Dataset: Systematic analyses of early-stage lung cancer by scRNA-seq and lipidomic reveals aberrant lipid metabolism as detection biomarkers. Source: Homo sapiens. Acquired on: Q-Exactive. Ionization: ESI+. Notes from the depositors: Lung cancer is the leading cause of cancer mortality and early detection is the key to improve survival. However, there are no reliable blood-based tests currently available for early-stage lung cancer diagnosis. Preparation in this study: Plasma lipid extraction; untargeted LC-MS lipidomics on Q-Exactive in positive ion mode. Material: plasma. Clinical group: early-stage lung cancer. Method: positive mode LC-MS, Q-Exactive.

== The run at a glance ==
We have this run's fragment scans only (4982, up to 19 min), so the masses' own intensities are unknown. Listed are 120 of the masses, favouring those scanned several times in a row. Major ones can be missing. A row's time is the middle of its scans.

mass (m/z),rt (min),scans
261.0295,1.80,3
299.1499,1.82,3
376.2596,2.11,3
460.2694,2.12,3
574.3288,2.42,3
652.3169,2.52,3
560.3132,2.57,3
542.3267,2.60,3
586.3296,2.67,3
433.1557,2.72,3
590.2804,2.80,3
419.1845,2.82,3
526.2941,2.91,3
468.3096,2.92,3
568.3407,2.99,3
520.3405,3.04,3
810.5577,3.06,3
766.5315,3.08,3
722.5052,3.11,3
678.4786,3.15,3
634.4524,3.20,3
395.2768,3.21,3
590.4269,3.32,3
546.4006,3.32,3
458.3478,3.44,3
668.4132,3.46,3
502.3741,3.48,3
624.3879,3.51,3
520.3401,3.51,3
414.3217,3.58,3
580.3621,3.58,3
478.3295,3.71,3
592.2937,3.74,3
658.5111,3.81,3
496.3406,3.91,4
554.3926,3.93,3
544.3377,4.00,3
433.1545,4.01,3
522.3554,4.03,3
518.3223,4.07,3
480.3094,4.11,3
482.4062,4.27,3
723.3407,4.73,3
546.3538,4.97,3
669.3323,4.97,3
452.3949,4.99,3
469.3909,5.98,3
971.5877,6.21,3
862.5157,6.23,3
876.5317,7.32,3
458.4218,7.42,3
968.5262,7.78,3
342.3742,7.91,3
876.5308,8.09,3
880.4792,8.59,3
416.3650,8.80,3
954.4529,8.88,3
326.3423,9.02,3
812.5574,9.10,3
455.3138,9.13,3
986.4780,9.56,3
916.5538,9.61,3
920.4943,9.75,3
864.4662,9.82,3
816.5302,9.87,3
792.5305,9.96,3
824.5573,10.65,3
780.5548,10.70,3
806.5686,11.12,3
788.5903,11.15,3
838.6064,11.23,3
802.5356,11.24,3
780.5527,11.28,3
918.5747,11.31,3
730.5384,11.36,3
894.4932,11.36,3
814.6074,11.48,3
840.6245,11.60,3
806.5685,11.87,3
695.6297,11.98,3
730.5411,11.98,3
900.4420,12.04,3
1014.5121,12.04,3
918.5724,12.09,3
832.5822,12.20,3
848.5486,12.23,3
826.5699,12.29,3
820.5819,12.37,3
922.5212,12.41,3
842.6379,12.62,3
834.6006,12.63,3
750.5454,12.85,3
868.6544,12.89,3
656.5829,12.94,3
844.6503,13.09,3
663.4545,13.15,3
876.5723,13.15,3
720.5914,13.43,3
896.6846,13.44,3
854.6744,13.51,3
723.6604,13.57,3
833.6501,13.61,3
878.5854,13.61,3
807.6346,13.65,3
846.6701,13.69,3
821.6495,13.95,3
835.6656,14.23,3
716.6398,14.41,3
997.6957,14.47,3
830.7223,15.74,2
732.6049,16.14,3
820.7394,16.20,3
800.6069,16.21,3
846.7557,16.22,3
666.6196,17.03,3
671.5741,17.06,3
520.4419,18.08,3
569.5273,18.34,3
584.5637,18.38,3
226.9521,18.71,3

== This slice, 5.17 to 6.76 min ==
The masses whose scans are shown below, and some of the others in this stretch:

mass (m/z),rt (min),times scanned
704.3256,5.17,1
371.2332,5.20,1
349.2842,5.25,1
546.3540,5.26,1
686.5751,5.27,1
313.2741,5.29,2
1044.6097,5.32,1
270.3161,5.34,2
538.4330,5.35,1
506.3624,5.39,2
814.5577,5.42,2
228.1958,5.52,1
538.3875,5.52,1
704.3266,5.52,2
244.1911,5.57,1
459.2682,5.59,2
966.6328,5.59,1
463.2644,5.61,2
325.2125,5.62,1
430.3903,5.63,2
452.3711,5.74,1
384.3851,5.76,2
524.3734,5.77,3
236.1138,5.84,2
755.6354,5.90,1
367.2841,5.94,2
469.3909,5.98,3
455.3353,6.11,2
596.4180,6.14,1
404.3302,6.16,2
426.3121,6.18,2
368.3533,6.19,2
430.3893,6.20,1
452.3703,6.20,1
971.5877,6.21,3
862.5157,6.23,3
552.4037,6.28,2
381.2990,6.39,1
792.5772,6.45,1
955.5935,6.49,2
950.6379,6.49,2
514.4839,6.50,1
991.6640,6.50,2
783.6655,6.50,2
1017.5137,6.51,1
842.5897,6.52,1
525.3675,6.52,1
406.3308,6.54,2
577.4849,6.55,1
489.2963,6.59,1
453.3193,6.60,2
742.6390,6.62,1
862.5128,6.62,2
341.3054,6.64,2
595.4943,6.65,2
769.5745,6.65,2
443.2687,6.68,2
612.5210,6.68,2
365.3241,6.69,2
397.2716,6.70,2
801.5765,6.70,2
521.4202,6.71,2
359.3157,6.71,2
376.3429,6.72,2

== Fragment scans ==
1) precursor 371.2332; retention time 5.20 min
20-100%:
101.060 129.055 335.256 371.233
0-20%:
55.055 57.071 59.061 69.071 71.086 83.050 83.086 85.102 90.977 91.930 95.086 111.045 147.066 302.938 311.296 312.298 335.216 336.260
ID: Likely formula C19H37ClO3 ([M+Na]+, ion C19H37ClNaO3+). Confidence 0.91.
Ranked candidates for C19H37ClO3 [M+Na]+:
- methyl 9-chloro-10-hydroxyoctadecanoate, CCCCCCCCC(O)C(Cl)CCCCCCCC(=O)OC, p=11%
- methyl 10-chloro-9-hydroxyoctadecanoate, CCCCCCCCC(Cl)C(O)CCCCCCCC(=O)OC, p=9%
- (3-chloro-2-hydroxypropyl) hexadecanoate, CCCCCCCCCCCCCCCC(=O)OCC(O)CCl, p=8%
- methyl 11-chloro-12-hydroxyoctadecanoate, CCCCCCC(O)C(Cl)CCCCCCCCCC(=O)OC, p=6%
- methyl 12-chloro-11-hydroxyoctadecanoate, CCCCCCC(Cl)C(O)CCCCCCCCCC(=O)OC, p=5%
- something else, p=61%

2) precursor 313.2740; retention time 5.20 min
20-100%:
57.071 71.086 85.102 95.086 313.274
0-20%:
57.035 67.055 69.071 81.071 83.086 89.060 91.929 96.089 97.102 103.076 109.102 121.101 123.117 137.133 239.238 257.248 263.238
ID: Composition C19H37O3+; not identified further. Confidence 1.00. Likely class: Glycerolipids.

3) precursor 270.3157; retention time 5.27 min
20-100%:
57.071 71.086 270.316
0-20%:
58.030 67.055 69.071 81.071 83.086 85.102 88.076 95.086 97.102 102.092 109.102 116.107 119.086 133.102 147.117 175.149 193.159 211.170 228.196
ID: Fragment formulas: 71.086 C5H11+, 57.071 C4H9+. Composition C18H40N+; not identified further. Confidence 0.98. Likely class: Organonitrogen compounds.

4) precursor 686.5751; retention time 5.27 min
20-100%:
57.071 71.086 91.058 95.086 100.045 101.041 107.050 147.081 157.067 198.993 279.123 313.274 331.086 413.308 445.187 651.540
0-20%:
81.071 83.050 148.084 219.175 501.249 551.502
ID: Level 4: C43H76NO5+.

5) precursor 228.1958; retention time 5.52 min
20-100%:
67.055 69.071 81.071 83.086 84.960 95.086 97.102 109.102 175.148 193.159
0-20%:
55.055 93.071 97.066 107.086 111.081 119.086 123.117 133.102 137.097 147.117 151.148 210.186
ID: Assigned product ions: 175.148 C13H19+, 109.102 C8H13+, 95.086 C7H11+, 81.071 C6H9+. Composition C13H26NO2+; not identified further. Confidence 1.00. Likely class: Fatty Acyls.

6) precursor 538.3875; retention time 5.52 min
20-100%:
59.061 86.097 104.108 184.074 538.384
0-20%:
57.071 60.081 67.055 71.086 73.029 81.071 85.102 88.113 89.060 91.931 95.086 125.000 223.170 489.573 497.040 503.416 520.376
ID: Level 3: LPC 19:0 | C27H56NO7P | [M+H]+.

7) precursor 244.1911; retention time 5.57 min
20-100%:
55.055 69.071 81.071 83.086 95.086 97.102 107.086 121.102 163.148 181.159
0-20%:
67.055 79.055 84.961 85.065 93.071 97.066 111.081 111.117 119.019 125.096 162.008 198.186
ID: Likely formula C13H25NO3 ([M+H]+, ion C13H26NO3+). Confidence 0.90. Likely class: Fatty Acyls.
Ranked candidates for C13H25NO3 [M+H]+:
- 13-amino-13-oxotridecanoic acid, NC(=O)CCCCCCCCCCCC(=O)O (in silico), p=13%
- something else, p=87%

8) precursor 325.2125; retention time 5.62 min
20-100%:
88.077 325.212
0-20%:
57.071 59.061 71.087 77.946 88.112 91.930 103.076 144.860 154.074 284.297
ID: Assigned ions: 103.076 C5H11O2+, 88.077 C4H10NO+, 71.087 C5H11+, 59.061 C2H7N2+. Likely formula C17H28N2O4 ([M+H]+, ion C17H29N2O4+). Confidence 0.70.

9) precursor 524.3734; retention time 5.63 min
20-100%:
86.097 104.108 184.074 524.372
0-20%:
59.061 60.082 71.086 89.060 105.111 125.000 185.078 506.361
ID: lysophosphatidylcholine; LPC 18:0; C26H54NO7P; [M+H]+. Branching and the place of the chain on the backbone are not determined.

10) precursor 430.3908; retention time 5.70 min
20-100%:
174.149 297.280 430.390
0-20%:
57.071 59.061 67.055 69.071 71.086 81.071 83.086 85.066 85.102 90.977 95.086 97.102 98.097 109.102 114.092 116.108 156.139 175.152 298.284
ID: Likely formula C25H51NO4 ([M+H]+, ion C25H52NO4+). Confidence 0.96. Likely class: Fatty Acyls.
Ranked candidates for C25H51NO4 [M+H]+:
- CCCCCCCCCCCCCCCC(=O)OC(C)CN(CC(C)O)CC(C)O (in silico), p=19%
- something else, p=81%

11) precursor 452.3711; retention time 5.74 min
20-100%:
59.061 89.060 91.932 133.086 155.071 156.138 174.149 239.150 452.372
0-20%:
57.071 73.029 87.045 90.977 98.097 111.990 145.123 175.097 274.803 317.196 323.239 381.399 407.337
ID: Composition C25H51NNaO4+; not identified further. This ion alone may not settle the call. Confidence 0.92.

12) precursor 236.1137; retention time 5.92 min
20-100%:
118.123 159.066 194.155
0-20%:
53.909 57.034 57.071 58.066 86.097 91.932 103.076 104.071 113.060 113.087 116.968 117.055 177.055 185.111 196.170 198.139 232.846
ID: Composition C9H18NO6+; not identified further. Confidence 0.98.

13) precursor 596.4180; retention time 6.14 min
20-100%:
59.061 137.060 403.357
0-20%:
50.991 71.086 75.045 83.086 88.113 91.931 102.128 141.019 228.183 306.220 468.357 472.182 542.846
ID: Fragment formulas: 403.357 C27H47O2+, 137.060 C8H9O2+, 83.086 C6H11+. Likely formula C33H54O8 ([M+NH4]+, ion C33H58NO8+). Confidence 0.94.

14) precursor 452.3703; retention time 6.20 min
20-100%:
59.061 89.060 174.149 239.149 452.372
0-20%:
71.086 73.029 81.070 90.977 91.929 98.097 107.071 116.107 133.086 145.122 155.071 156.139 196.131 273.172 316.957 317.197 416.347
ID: Likely formula C25H51NO4 ([M+Na]+, ion C25H51NNaO4+). Confidence 0.91. Likely class: Fatty Acyls. This ion alone may not settle the call.

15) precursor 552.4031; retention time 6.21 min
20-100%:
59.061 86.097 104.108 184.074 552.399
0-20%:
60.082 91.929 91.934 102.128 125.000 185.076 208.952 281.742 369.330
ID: [M+H]+ of LPC 20:0, C28H58NO7P (rule-based lipid annotation). The spectrum gives chain length, not branching or attachment site.

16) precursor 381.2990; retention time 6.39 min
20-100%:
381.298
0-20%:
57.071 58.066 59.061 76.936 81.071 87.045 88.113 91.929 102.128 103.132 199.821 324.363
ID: Ion formula probably C21H42NaO4+. This scan alone may not settle the call.

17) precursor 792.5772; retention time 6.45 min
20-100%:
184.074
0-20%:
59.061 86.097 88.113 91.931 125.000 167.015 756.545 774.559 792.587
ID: Assigned ions: 184.074 C5H15NO4P+, 125.000 C2H6O4P+, 86.097 C5H12N+. [M+H]+ of PC 34:1;O2, C42H82NO10P. Confidence 0.93.

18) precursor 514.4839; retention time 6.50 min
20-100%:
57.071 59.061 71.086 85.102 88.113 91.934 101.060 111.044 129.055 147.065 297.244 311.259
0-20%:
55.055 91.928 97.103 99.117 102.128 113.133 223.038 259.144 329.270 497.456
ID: Composition C31H64NO4+; not identified further. Confidence 1.00. Likely class: Fatty Acyls.

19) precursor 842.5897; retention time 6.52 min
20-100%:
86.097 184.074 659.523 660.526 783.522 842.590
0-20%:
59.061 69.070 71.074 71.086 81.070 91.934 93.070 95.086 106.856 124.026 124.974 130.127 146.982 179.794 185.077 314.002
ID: Peaks explained: 783.522 C41H77NaO10P+, 146.982 C2H5NaO4P+, 86.097 C5H12N+. Ion C44H86NNaO10P+; neutral C44H86NO10P, RDBE 3; structure open.

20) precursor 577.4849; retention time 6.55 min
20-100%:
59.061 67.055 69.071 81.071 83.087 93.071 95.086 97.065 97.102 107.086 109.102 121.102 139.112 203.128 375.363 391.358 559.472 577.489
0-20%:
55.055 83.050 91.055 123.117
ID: Composition C36H65O5+; not identified further. Confidence 0.94. Likely class: Fatty Acyls.

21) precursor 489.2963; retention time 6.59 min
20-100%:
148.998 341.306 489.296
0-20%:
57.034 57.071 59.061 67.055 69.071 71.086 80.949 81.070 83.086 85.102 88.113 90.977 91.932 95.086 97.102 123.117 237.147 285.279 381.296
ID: Likely formula C23H47O7P ([M+Na]+, ion C23H47NaO7P+). Confidence 0.99. Likely class: Glycerophospholipids.
Ranked candidates for C23H47O7P [M+Na]+:
- CCCCCCCCCCCCCCCCCC(=O)OCC(O)COP(=O)(OC)OC (in silico), p=13%
- CCCCCCCCCCCCCCCCCC(=O)OCC(O)COP(=O)(O)OCC (in silico), p=7%
- something else, p=80%

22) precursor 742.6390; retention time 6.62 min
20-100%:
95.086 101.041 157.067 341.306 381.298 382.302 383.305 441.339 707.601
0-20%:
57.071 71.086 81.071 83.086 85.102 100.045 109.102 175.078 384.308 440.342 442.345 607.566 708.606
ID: Level 4: C47H84NO5+.

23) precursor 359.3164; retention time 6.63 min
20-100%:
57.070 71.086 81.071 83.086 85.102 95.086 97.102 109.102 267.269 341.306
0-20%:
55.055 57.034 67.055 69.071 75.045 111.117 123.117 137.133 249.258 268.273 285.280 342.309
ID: Neutral losses: H2O (water) to 341.306. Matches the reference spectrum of MG 18:0: C21H42O4, ion [M+H]+. (monoacylglycerol)

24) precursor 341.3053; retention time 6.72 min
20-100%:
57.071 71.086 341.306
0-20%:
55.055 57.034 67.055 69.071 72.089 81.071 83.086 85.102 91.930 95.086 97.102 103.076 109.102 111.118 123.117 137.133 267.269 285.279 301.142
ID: Appears at about the same time as scan 23, and together they fit one molecule, C21H42O4, as [M+H]+ there and [M+H-H2O]+ here. That would make the ion C21H41O3+.

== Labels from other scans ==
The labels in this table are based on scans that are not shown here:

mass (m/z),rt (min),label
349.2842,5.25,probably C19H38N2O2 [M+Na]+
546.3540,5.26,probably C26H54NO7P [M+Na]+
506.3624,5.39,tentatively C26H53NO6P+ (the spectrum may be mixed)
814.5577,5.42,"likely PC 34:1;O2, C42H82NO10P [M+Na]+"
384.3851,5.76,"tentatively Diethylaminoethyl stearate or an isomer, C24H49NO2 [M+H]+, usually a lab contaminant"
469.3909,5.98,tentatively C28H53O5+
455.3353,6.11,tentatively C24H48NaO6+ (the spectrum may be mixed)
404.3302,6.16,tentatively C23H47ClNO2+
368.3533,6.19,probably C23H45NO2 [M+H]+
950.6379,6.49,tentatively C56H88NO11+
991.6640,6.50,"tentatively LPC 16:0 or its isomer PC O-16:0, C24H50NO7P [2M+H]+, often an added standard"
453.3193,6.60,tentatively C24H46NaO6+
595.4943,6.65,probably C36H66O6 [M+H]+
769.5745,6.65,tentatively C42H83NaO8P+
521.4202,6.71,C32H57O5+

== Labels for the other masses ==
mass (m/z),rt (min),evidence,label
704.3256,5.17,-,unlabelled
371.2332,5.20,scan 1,probably C19H37ClO3 [M+Na]+
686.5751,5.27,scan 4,C43H76NO5+
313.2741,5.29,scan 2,C19H37O3+
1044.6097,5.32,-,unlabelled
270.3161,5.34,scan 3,C18H40N+
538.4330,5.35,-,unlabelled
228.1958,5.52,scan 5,C13H26NO2+
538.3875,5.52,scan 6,"LPC 19:0, C27H56NO7P [M+H]+"
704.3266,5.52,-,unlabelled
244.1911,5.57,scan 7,probably C13H25NO3 [M+H]+
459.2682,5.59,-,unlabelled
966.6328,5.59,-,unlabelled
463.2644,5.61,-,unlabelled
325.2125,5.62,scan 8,probably C17H28N2O4 [M+H]+
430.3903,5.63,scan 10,probably C25H51NO4 [M+H]+
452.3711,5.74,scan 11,probably C25H51NNaO4+
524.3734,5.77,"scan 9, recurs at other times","LPC 18:0, C26H54NO7P [M+H]+ (perhaps background, or a peak's tail)"
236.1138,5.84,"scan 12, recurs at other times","C9H18NO6+ (perhaps background, or a peak's tail)"
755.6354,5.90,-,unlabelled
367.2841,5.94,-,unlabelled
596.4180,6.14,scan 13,probably C33H54O8 [M+NH4]+
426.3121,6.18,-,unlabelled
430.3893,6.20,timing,probably [M+H]+ of the molecule that gives 452.3703 (C25H51NO4)
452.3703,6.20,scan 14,probably C25H51NO4 [M+Na]+
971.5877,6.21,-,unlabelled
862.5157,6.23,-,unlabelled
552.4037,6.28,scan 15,"LPC 20:0, C28H58NO7P [M+H]+"
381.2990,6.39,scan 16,tentatively C21H42NaO4+
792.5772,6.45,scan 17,"PC 34:1;O2, C42H82NO10P [M+H]+"
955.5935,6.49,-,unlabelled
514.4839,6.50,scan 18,C31H64NO4+
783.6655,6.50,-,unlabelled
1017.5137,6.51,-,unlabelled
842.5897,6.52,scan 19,C44H86NNaO10P+
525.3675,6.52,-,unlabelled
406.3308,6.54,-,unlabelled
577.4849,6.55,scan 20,C36H65O5+
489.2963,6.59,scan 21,probably C23H47O7P [M+Na]+
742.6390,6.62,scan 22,C47H84NO5+
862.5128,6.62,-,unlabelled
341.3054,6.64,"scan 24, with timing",probably [M+H-H2O]+ of the molecule that gives 359.3157 (putatively MG 18:0)
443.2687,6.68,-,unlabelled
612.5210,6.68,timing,probably [M+NH4]+ of the molecule that gives 595.4943 (C36H66O6)
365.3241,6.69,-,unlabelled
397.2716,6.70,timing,probably [M+K]+ of the molecule that gives 359.3157 (putatively MG 18:0)
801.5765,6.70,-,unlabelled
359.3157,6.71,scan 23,"putatively MG 18:0, C21H42O4 [M+H]+"
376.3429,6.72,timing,probably [M+NH4]+ of the molecule that gives 359.3157 (putatively MG 18:0)

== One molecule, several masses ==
- At 6.20 min, 2 masses probably come from one molecule, C25H51NO4: 452.3703 [M+Na]+ and 430.3893 [M+H]+.
- At 6.65 min, 2 masses probably come from one molecule, C36H66O6: 595.4943 [M+H]+ and 612.5210 [M+NH4]+.
- At 6.71 min, 4 masses probably come from one molecule, putatively MG 18:0 (C21H42O4): 359.3157 [M+H]+, 376.3429 [M+NH4]+, 397.2716 [M+K]+ and 341.3054 [M+H-H2O]+.